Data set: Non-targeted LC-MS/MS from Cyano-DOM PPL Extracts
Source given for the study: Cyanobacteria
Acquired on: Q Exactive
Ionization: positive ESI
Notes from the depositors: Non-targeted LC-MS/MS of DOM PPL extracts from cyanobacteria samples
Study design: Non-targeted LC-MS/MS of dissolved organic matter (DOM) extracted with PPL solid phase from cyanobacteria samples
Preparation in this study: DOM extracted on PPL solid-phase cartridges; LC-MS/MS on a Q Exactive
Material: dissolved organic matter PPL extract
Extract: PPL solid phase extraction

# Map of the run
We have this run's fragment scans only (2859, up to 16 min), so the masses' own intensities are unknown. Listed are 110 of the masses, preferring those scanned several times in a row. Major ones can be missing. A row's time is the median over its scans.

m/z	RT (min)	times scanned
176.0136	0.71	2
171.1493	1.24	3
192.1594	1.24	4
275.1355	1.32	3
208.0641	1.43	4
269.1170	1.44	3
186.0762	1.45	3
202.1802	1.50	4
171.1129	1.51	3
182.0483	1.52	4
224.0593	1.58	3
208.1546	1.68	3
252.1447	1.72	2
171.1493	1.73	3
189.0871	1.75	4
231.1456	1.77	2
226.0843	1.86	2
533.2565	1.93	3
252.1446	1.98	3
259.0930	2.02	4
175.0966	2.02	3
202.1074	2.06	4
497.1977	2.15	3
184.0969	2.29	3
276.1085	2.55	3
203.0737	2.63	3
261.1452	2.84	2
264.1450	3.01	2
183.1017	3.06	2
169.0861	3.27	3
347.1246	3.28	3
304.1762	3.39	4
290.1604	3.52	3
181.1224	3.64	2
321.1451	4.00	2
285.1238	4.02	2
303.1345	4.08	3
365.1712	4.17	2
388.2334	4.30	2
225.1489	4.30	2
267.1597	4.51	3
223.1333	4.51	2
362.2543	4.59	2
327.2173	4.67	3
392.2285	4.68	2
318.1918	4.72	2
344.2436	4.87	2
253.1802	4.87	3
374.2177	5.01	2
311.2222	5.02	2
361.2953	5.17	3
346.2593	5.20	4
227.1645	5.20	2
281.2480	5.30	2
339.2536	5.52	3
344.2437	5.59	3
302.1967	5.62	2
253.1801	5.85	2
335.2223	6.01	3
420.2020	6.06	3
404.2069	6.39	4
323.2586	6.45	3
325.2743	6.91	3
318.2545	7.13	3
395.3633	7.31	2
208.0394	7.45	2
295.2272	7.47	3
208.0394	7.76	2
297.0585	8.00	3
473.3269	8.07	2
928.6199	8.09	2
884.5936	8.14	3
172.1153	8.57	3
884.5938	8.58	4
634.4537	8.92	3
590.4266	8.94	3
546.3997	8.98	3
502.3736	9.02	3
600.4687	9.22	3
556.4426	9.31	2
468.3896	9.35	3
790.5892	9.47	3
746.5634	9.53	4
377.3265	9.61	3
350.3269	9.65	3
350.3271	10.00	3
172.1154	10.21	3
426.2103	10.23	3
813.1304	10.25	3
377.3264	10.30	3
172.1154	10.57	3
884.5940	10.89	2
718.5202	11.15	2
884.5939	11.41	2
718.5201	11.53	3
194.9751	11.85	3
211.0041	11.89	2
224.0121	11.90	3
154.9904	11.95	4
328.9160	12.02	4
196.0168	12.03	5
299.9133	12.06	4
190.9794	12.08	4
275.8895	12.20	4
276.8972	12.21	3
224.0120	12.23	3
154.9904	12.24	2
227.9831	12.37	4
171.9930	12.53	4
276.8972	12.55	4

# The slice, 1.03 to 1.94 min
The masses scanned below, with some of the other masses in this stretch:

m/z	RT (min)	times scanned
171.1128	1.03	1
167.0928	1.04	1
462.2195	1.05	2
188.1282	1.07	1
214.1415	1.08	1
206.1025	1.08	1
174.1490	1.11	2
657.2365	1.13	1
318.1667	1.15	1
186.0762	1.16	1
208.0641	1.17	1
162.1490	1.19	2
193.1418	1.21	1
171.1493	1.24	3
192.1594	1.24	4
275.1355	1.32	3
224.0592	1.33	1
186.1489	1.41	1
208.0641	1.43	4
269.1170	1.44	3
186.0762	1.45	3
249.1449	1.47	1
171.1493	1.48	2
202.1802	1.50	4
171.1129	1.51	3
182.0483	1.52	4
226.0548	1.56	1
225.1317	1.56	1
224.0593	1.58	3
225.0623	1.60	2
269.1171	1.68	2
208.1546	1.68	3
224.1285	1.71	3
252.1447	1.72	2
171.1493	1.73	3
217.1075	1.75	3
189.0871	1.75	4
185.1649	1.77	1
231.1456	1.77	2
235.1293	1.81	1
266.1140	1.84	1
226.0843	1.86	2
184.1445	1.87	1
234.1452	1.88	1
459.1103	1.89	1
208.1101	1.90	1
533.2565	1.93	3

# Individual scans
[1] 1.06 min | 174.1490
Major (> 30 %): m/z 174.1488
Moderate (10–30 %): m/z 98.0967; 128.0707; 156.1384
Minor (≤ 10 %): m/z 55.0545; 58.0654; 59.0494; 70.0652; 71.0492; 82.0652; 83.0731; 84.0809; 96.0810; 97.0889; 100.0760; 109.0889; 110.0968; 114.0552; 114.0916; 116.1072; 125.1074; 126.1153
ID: C9H20NO2+; most likely C9H19NO2 as [M+H]+. No structure assigned. Confidence 0.72.

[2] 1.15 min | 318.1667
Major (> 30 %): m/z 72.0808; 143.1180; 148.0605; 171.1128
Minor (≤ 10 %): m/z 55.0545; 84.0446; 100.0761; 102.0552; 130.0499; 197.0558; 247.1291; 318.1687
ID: [M+H]+ of C13H23N3O6; a weak lead is Ala-Val-Glu, CC(N)C(=O)NC(C(=O)NC(CCC(=O)O)C(=O)O)C(C)C or something close to it. Confidence 0.52.
Possible structures for C13H23N3O6 [M+H]+ (probability):
Ala-Val-Glu, CC(N)C(=O)NC(C(=O)NC(CCC(=O)O)C(=O)O)C(C)C: 29%
something else: 71%

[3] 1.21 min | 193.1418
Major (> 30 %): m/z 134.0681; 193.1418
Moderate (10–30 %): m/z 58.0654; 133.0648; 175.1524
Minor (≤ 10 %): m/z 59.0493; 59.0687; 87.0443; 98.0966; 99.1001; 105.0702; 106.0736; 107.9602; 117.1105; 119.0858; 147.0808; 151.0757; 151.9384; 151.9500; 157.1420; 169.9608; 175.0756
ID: The ion is C12H18NO+. The selected precursor is its M+1 isotope peak.

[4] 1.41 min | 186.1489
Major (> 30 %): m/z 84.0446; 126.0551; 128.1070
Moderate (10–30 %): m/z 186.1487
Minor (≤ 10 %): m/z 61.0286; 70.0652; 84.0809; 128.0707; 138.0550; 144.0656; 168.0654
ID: C10H20NO2+; most likely C10H19NO2 as [M+H]+. No structure assigned. Confidence 0.83.

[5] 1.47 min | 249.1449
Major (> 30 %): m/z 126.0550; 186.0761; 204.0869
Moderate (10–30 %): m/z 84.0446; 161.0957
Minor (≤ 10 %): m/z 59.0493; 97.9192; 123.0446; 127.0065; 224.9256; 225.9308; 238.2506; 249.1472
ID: Ion formula probably C10H21N2O5+. Confidence 0.58.
Possible structures for C10H20N2O5 [M+H]+ (probability):
CC(=O)NC1C(O)C(O)C(CO)OC1N(C)C (in silico): 15%
something else: 85%

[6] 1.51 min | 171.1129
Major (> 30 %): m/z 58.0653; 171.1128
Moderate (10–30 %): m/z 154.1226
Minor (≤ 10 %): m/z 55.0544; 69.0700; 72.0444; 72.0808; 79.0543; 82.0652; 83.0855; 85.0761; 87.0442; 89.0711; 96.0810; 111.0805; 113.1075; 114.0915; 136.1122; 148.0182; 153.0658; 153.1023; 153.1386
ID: C8H15N2O2+; most likely C8H14N2O2 as [M+H]+. No structure assigned. Confidence 0.79.

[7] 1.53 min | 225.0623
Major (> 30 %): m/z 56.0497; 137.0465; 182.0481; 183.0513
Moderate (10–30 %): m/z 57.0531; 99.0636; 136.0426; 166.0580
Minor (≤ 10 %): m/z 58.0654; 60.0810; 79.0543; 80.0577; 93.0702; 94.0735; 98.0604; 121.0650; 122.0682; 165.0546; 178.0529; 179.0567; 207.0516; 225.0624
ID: The ion is C7H14NO5S+. The selected precursor is its M+1 isotope peak.

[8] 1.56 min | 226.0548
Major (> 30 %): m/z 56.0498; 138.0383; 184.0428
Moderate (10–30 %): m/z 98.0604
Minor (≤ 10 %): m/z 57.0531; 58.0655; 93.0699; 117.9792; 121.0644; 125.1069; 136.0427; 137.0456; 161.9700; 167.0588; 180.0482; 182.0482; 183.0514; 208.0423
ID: Ion formula probably C7H14NO5S+. The selected precursor is its M+2 isotope peak.

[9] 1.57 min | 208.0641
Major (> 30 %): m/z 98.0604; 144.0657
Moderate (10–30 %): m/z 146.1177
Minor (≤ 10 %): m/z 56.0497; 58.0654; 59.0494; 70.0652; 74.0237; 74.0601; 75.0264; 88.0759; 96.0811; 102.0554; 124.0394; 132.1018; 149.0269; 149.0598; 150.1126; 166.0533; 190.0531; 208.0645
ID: [M+H]+ of C7H13NO4S; best candidate, uncertain: N-Acetylmethionine sulfoxide, CC(=O)NC(CCS(C)=O)C(=O)O. Confidence 0.63.
Possible structures for C7H13NO4S [M+H]+ (probability):
N-Acetylmethionine sulfoxide, CC(=O)NC(CCS(C)=O)C(=O)O: 63%
something else: 37%

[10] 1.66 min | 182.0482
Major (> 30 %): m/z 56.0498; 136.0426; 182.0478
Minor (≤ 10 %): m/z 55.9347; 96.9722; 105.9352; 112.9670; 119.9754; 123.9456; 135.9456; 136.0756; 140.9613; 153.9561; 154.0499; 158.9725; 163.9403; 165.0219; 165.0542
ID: Likely methionine sulfone, CS(=O)(=O)CCC(N)C(=O)O (C5H11NO4S, [M+H]+). This scan alone may not settle the call. Confidence 0.80.
Possible structures for C5H11NO4S [M+H]+ (probability):
methionine sulfone, CS(=O)(=O)CCC(N)C(=O)O: 80%
something else: 20%

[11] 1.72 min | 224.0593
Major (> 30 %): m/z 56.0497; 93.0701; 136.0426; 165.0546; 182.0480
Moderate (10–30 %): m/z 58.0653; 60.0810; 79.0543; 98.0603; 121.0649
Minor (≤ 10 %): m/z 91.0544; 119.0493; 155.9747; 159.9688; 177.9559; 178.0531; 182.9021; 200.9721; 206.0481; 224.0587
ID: [M+H]+ of C7H13NO5S; best candidate, uncertain: N-acetyl-methionine sulfone, CC(=O)NC(CCS(C)(=O)=O)C(=O)O. Confidence 0.61. Class: Carboxylic acids and derivatives.
Possible structures for C7H13NO5S [M+H]+ (probability):
N-acetyl-methionine sulfone, CC(=O)NC(CCS(C)(=O)=O)C(=O)O: 61%
something else: 39%

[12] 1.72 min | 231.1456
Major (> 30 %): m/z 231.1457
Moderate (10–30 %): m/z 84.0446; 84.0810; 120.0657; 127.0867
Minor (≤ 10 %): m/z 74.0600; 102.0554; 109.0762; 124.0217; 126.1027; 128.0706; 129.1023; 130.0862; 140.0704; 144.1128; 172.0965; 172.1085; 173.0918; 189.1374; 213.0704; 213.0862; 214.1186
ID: [M+H]+ of C9H18N4O3; best candidate, uncertain: 2-acetamido-6-(diaminomethylideneamino)hexanoic acid, CC(=O)NC(CCCCN=C(N)N)C(=O)O. Confidence 0.58.
Possible structures for C9H18N4O3 [M+H]+ (probability):
2-acetamido-6-(diaminomethylideneamino)hexanoic acid, CC(=O)NC(CCCCN=C(N)N)C(=O)O: 58%
something else: 42%

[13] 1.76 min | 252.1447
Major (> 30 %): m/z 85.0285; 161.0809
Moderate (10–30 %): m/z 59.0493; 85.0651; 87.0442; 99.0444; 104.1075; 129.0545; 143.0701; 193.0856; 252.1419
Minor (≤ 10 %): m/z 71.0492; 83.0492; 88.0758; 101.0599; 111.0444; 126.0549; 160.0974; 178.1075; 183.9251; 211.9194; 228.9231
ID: C10H22NO6+; most likely C10H18O6 as [M+NH4]+. No structure assigned. Confidence 0.90.

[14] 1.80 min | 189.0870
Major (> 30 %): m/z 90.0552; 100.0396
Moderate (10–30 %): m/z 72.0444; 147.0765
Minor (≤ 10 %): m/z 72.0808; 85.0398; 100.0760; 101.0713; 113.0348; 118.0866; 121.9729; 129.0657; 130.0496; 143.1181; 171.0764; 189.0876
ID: C7H13N2O4+; most likely C7H12N2O4 as [M+H]+. No structure assigned. Confidence 1.00.
Possible structures for C7H12N2O4 [M+H]+ (probability):
2-[(2-acetamidoacetyl)amino]propanoic acid, CC(=O)NCC(=O)NC(C)C(=O)O: 48%
something else: 52%

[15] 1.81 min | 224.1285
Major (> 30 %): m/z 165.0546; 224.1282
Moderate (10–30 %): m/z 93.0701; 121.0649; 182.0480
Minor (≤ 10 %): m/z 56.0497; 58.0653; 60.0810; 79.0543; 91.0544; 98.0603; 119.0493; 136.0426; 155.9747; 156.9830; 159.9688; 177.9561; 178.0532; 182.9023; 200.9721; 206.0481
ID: The ion is C12H18NO3+. Confidence 1.00.
Possible structures for C12H18NO3 [M]+ (probability):
tyrosine betaine, C[N+](C)(C)C(Cc1ccc(O)cc1)C(=O)O: 10%
C[N+](C)(C)CC(OC(=O)O)c1ccccc1 (in silico): 5%
something else: 85%

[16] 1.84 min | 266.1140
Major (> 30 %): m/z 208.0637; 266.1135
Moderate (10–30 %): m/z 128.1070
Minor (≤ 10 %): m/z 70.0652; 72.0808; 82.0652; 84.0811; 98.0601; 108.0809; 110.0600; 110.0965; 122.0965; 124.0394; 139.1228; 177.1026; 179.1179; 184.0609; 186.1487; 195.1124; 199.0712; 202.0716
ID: Fragments with one fitting formula: 139.1228 C8H15N2+, 122.0965 C8H12N+, 84.0811 C5H10N+, 72.0808 C4H10N+.

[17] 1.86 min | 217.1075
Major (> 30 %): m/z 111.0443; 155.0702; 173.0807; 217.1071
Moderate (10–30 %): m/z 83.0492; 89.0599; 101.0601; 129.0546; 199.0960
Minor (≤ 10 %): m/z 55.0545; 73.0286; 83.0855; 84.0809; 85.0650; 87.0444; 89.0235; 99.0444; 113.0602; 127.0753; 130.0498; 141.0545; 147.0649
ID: The ion is C10H17O5+. Confidence 0.95.

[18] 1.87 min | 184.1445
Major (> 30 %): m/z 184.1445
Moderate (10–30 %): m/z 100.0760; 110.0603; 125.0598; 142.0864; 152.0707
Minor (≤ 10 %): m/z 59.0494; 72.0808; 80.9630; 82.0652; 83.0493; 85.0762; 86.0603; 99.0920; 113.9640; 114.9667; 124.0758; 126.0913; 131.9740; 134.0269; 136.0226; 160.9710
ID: Ion formula probably C9H18N3O+. This spectrum alone may not be enough to confirm it. Confidence 0.79.

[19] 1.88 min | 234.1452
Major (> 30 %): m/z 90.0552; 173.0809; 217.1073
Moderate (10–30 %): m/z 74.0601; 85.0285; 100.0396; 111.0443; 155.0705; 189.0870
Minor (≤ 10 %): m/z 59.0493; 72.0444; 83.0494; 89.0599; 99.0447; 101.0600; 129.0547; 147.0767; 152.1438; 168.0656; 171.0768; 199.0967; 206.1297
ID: Ion formula probably C9H20N3O4+. Confidence 0.65.

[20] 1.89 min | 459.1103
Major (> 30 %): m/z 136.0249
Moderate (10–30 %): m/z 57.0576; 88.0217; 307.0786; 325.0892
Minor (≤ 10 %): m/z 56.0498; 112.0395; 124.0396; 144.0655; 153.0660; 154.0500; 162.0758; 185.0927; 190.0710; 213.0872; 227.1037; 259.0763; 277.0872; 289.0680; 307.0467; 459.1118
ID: Tentative formulas, best first: C15H27N2O10S2+ 0.34. Fragments with one fitting formula: 124.0396 C6H6NO2+.

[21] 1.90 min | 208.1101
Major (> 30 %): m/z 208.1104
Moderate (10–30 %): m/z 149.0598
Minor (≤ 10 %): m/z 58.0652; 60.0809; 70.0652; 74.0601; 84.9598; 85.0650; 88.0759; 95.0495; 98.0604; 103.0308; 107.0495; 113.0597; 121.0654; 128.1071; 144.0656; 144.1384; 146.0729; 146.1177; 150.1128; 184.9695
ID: Tentative formulas, best first: C8H19NO3P+ 0.50. Fragments with one fitting formula: 98.0604 C5H8NO+, 95.0495 C6H7O+, 70.0652 C4H8N+, 60.0809 C3H10N+, 58.0652 C3H8N+.

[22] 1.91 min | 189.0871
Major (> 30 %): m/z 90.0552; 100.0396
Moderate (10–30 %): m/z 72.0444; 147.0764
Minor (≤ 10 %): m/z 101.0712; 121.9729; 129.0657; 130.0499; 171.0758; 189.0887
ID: C7H13N2O4+; most likely C7H12N2O4 as [M+H]+. No structure assigned. Confidence 1.00.
Possible structures for C7H12N2O4 [M+H]+ (probability):
2-[(2-acetamidoacetyl)amino]propanoic acid, CC(=O)NCC(=O)NC(C)C(=O)O: 48%
something else: 52%

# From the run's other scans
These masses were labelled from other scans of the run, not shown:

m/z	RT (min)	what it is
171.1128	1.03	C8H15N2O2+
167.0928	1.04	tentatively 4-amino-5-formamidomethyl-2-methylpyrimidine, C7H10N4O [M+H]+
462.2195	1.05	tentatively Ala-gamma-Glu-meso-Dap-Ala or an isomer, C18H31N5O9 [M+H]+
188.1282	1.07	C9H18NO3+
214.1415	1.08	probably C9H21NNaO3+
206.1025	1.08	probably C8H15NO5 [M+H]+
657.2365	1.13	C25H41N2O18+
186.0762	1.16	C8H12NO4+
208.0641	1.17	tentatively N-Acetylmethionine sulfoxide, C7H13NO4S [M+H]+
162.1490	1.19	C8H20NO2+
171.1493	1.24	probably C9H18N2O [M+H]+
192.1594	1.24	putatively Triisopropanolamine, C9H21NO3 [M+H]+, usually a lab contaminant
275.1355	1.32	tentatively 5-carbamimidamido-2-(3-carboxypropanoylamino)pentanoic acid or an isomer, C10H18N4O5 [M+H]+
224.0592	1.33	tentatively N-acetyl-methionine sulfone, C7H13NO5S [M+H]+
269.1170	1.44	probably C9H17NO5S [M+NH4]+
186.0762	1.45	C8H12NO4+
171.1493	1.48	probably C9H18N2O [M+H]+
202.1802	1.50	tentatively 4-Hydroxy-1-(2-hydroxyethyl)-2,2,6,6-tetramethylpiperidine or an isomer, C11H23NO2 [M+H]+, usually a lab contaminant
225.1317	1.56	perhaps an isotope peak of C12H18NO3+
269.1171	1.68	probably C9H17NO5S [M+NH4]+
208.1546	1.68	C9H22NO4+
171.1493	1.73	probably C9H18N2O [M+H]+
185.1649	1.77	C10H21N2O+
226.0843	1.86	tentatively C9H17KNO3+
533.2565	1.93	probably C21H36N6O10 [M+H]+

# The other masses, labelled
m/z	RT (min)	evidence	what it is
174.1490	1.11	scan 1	probably C9H19NO2 [M+H]+
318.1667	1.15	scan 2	tentatively Ala-Val-Glu or an isomer, C13H23N3O6 [M+H]+
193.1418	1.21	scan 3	perhaps an isotope peak of C12H18NO+
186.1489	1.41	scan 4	probably C10H19NO2 [M+H]+
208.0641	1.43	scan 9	tentatively N-Acetylmethionine sulfoxide, C7H13NO4S [M+H]+
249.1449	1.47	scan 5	tentatively C10H21N2O5+
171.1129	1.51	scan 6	probably C8H14N2O2 [M+H]+
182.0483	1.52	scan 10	likely methionine sulfone, C5H11NO4S [M+H]+
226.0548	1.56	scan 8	perhaps an isotope peak of C7H14NO5S+
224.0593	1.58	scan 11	tentatively N-acetyl-methionine sulfone, C7H13NO5S [M+H]+
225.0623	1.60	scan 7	perhaps an isotope peak of C7H14NO5S+
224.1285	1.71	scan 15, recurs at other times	C12H18NO3+ (perhaps background, or a peak's tail)
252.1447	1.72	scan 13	probably C10H18O6 [M+NH4]+
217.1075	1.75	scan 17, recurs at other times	C10H17O5+ (perhaps background, or a peak's tail)
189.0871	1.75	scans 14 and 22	probably C7H12N2O4 [M+H]+
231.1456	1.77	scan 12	tentatively 2-acetamido-6-(diaminomethylideneamino)hexanoic acid, C9H18N4O3 [M+H]+
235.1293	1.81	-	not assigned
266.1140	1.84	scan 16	not assigned
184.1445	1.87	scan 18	tentatively C9H18N3O+
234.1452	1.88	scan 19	tentatively C9H20N3O4+
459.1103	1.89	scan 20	not assigned
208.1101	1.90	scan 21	not assigned